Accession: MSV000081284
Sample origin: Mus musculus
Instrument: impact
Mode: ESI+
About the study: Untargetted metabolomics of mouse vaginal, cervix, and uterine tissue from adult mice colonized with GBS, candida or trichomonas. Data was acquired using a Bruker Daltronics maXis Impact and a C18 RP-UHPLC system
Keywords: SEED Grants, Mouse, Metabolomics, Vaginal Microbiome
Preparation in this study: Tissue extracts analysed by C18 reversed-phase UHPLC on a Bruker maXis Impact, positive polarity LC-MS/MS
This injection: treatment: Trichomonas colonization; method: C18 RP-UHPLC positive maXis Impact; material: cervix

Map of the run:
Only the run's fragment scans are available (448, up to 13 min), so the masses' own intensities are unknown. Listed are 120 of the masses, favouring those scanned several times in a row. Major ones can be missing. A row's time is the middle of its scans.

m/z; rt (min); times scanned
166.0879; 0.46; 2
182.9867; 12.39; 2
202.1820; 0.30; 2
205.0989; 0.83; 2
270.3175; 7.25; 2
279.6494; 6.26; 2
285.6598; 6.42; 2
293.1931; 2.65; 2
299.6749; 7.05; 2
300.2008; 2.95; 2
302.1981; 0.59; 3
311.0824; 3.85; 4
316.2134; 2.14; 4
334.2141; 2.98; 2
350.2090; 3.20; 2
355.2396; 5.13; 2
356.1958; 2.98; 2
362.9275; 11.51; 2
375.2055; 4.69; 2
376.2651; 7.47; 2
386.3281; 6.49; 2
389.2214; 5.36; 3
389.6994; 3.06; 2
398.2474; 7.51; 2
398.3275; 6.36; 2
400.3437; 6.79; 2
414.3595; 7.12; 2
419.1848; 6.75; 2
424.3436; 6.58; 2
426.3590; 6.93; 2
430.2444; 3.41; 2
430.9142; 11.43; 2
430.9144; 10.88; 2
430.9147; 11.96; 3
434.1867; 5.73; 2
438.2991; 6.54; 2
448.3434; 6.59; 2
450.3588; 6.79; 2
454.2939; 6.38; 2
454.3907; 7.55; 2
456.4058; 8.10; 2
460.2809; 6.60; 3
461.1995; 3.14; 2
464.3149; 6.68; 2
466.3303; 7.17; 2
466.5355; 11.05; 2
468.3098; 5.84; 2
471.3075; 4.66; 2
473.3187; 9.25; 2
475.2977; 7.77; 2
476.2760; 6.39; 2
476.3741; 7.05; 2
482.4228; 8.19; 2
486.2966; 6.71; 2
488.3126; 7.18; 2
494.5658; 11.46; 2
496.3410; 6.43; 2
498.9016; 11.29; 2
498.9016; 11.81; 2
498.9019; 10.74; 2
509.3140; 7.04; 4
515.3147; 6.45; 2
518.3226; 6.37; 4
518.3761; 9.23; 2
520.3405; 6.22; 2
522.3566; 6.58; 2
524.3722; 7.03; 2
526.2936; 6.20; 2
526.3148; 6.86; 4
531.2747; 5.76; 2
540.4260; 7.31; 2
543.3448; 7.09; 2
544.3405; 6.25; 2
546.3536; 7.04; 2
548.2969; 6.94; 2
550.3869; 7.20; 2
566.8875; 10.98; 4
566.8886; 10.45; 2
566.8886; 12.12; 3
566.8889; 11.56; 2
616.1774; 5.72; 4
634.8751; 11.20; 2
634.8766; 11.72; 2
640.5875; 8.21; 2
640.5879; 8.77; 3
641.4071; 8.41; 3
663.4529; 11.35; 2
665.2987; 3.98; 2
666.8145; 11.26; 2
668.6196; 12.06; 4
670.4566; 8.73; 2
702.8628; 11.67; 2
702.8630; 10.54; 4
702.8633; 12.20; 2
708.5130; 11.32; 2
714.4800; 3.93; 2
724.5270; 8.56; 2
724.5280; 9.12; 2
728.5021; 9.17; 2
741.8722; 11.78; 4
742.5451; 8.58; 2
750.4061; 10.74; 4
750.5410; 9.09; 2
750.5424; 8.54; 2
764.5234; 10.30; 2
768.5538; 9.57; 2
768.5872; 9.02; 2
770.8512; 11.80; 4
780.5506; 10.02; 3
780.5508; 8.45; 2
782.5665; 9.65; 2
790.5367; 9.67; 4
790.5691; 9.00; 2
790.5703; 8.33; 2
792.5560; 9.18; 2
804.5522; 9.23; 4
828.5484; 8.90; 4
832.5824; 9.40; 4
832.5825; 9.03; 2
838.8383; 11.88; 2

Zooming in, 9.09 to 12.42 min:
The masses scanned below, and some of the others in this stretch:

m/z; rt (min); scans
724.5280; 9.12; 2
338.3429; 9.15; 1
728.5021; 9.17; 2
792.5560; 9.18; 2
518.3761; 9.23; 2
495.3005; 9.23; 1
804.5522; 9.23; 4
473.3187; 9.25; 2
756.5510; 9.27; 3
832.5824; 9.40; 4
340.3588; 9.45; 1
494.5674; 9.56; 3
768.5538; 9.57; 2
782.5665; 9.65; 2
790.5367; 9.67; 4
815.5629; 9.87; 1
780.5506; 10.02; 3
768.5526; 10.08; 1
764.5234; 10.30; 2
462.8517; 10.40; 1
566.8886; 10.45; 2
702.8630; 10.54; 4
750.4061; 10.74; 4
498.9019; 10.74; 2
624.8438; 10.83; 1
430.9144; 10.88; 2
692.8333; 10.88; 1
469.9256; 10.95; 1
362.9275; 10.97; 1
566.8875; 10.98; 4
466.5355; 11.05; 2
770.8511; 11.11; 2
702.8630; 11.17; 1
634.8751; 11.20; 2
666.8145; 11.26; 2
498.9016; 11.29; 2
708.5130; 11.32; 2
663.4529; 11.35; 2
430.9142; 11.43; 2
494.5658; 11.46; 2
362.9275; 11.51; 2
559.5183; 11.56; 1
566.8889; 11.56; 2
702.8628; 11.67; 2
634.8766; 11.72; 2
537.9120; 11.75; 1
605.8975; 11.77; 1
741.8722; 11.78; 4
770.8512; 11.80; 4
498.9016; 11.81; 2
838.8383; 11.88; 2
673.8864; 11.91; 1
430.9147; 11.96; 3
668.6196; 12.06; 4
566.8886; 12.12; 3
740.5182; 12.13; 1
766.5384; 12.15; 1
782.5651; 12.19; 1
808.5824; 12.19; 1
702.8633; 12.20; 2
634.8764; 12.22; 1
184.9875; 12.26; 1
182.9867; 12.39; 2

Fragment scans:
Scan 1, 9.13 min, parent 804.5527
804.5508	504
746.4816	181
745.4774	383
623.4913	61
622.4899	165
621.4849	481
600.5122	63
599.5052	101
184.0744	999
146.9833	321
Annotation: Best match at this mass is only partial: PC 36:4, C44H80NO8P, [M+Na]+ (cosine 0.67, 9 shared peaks).

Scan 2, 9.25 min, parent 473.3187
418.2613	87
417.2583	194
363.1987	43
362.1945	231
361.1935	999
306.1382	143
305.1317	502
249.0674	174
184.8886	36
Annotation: Ranked ion formulas (unconfirmed): C31H41N2O2+ 0.10. Neutral losses: C4H8 to 417.2583.

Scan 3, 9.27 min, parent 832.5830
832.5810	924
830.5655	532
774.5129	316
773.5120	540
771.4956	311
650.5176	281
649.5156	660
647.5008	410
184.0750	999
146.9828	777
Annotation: Neutral losses: C3H9N to 773.5120.

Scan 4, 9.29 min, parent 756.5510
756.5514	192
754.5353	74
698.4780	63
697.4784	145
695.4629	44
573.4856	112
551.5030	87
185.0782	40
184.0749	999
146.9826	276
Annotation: Ion C42H79NO8P+, likely [M+H]+ of C42H78NO8P; structure open. Likely class: Glycerophospholipids.
Peaks: m/z 184.0749 C5H15NO4P+; m/z 698.4780 C38H69NO8P+ (loss of C4H10)

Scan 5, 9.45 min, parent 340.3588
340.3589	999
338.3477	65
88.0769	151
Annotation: Ion C22H46NO+, likely [M+H]+ of C22H45NO; structure open.
Chance of each structure for C22H45NO [M+H]+: 4-octadecylmorpholine, CCCCCCCCCCCCCCCCCCN1CCOCC1: 15%; N-octadecylbutanamide, CCCCCCCCCCCCCCCCCCNC(=O)CCC: 4%; other: 81%
Peaks: m/z 88.0769 C4H10NO+; m/z 340.3589 precursor

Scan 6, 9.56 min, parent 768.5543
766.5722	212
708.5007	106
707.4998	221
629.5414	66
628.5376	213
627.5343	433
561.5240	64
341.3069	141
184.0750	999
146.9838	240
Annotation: The ion is C43H79NO8P+. This scan alone may not settle the call.
Peaks: m/z 184.0750 C5H15NO4P+; m/z 341.3069 C21H41O3+; m/z 707.4998 C40H70NO7P+•

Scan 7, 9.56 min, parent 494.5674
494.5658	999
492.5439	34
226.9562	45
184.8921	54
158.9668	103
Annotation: Likely inorganic or metal-containing ion.

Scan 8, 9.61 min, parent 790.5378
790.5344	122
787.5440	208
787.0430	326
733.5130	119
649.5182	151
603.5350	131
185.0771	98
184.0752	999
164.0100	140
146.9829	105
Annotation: Best ion formula, uncertain: C45H77NO8P+. This scan alone may not settle the call.
Peaks: m/z 184.0752 C5H15NO4P+; m/z 733.5130 C42H72NO7P+•

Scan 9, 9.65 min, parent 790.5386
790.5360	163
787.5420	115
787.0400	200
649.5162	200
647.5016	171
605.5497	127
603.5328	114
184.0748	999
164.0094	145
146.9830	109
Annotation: Best ion formula, uncertain: C45H77NO8P+.
Peaks: m/z 184.0748 C5H15NO4P+

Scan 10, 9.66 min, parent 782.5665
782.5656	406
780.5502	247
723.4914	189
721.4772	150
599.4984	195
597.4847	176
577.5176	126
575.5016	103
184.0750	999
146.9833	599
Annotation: Best ion formula, uncertain: C44H81NO8P+. Likely class: Glycerophospholipids.
Peaks: m/z 184.0750 C5H15NO4P+; m/z 597.4847 C38H63NO4+•

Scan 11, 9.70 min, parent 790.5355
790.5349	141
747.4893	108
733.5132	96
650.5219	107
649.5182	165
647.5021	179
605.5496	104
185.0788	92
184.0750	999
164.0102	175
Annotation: Best ion formula, uncertain: C45H77NO8P+. Likely class: Glycerophospholipids.
Peaks: m/z 184.0750 C5H15NO4P+; m/z 747.4893 C42H70NO8P+•

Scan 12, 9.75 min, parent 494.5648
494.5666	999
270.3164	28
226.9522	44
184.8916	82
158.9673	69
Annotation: Likely inorganic or metal-containing ion.

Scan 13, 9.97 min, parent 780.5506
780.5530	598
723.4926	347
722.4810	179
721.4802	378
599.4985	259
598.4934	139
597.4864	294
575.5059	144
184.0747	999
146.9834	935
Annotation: Best ion formula, uncertain: C42H80NNaO8P+. Likely class: Glycerophospholipids.
Peaks: m/z 146.9834 C2H5NaO4P+; m/z 721.4802 C39H71NaO8P+ (loss of C3H9N); m/z 723.4926 C38H71NNaO8P+•; m/z 780.5530 precursor

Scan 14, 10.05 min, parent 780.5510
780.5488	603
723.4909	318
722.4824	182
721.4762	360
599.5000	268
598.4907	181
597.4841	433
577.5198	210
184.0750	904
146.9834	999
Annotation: Unknown.

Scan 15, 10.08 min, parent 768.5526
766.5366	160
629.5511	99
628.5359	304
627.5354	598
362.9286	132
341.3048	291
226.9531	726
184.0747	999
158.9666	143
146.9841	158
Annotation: The ion is C43H79NO8P+. Likely class: Glycerophospholipids.
Peaks: m/z 184.0747 C5H15NO4P+; m/z 628.5359 C40H70NO4+

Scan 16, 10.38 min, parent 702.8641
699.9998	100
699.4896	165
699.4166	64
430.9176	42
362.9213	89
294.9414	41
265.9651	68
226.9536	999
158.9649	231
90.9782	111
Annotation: Likely salt cluster ion. This scan alone may not settle the call.

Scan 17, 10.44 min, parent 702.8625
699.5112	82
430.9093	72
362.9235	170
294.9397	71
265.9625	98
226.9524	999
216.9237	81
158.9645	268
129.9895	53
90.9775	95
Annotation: Likely salt cluster ion. This scan alone may not settle the call.

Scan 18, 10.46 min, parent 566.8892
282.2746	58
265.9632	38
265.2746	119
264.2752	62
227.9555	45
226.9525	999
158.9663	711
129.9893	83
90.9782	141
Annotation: Likely salt cluster ion.

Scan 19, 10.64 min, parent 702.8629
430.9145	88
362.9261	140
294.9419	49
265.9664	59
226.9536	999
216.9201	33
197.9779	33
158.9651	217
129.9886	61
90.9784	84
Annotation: Likely salt cluster ion. This scan alone may not settle the call.

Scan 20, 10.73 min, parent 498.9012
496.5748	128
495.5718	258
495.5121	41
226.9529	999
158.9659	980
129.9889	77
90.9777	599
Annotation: Likely salt cluster ion.

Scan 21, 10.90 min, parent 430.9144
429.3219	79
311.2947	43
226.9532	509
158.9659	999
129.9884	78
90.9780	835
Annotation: Likely salt cluster ion.

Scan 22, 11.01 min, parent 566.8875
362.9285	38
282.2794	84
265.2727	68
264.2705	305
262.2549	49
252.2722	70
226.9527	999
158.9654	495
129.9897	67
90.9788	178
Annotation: Likely salt cluster ion.

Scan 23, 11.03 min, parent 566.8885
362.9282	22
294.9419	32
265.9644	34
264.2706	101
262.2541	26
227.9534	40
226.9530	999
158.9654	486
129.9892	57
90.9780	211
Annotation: Likely salt cluster ion.

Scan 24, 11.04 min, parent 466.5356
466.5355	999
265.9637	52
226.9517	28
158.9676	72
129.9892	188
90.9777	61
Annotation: Likely inorganic or metal-containing ion.

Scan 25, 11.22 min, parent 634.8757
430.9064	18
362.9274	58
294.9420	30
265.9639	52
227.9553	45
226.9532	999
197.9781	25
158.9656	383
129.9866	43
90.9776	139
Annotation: Likely salt cluster ion.

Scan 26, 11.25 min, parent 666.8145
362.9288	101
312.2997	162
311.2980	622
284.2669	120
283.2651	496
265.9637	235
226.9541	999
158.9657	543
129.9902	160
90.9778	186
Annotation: Likely inorganic or metal-containing ion.

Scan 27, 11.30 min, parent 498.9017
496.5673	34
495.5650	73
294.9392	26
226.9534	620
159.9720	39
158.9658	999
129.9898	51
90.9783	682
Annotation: Likely salt cluster ion.

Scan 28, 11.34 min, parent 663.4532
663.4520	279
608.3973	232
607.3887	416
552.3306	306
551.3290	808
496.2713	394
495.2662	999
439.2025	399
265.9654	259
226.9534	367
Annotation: The ion is C42H64O4P+. This scan alone may not settle the call.

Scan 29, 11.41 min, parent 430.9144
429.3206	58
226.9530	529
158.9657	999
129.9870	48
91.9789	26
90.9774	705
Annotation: Likely salt cluster ion.

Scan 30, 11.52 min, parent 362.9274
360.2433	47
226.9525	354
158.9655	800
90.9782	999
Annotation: Likely salt cluster ion.

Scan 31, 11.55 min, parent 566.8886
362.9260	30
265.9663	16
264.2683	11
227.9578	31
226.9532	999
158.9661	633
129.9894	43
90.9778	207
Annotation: Likely salt cluster ion.

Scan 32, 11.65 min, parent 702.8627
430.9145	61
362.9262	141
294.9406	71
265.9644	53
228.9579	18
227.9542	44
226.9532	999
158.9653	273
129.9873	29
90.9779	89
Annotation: Likely salt cluster ion. This scan alone may not settle the call.

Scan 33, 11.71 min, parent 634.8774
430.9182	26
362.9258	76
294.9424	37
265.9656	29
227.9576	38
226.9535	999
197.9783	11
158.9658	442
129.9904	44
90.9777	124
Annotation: Likely salt cluster ion.

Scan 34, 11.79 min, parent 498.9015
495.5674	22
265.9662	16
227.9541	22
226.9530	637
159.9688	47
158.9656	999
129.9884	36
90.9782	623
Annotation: Likely salt cluster ion.

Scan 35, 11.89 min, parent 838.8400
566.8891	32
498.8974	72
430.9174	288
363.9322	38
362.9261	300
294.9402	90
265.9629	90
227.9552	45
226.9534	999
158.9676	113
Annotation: Likely salt cluster ion.

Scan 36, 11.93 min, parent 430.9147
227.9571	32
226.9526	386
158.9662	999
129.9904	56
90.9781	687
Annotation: Likely salt cluster ion.

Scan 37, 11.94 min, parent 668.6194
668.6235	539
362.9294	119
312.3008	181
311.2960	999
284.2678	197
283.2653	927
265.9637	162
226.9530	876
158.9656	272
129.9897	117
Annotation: Best ion formula, uncertain: C41H82NO5+.

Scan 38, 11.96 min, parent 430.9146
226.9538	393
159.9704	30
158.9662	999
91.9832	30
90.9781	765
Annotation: Likely salt cluster ion.

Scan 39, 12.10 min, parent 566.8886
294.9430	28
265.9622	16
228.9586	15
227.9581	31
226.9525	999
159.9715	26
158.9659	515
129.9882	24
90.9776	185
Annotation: Likely salt cluster ion.

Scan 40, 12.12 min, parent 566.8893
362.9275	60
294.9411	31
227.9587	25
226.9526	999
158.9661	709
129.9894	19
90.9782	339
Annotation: Likely salt cluster ion.

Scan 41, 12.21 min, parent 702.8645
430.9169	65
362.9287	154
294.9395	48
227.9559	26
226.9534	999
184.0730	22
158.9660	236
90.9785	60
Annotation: Likely salt cluster ion. This scan alone may not settle the call.

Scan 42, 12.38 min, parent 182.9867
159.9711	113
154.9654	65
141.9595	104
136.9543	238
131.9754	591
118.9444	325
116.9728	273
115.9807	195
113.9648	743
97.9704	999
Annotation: Likely inorganic or metal-containing ion.

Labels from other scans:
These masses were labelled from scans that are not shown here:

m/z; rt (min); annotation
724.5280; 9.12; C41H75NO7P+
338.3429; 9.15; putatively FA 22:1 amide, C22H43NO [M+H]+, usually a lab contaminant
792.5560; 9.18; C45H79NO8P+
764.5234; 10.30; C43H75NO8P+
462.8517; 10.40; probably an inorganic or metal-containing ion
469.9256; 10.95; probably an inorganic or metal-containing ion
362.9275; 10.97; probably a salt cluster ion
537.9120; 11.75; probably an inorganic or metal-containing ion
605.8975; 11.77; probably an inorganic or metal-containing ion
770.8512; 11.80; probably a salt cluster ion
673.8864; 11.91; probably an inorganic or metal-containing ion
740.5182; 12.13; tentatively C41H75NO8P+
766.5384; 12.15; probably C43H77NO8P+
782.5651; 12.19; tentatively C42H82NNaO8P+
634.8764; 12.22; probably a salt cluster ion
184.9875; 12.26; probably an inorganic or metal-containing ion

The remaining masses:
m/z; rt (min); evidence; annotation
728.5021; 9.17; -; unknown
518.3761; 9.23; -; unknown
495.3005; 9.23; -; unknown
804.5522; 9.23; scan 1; unknown
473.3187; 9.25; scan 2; unknown
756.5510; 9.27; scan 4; probably C42H78NO8P [M+H]+
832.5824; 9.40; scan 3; unknown
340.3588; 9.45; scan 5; probably C22H45NO [M+H]+
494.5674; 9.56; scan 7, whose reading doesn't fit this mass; unknown
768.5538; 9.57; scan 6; probably C43H79NO8P+
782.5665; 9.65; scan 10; tentatively C44H81NO8P+
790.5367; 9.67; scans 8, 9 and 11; tentatively C45H77NO8P+
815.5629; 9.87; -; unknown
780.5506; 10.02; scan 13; tentatively C42H80NNaO8P+
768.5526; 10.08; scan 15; C43H79NO8P+
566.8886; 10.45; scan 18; probably a salt cluster ion
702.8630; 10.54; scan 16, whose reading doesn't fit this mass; unknown
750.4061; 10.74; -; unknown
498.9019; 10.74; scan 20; probably a salt cluster ion
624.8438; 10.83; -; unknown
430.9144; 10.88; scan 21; probably a salt cluster ion
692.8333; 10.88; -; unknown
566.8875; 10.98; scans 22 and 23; probably a salt cluster ion
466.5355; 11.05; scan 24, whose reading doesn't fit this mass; unknown
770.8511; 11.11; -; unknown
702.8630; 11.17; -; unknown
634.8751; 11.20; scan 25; probably a salt cluster ion
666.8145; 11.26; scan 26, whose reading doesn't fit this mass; unknown
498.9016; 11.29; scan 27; probably a salt cluster ion
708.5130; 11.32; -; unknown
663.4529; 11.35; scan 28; probably C42H64O4P+
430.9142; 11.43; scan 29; probably a salt cluster ion
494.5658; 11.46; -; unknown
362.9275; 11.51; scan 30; probably a salt cluster ion
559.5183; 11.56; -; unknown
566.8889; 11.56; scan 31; probably a salt cluster ion
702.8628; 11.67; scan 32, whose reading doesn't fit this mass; unknown
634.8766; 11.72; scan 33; probably a salt cluster ion
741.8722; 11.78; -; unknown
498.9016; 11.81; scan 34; probably a salt cluster ion
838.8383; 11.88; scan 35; probably a salt cluster ion
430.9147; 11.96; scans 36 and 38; probably a salt cluster ion
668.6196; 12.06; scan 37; tentatively C41H82NO5+
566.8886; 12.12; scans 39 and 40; probably a salt cluster ion
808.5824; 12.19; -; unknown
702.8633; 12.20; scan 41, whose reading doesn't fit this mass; unknown
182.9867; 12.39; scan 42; probably an inorganic or metal-containing ion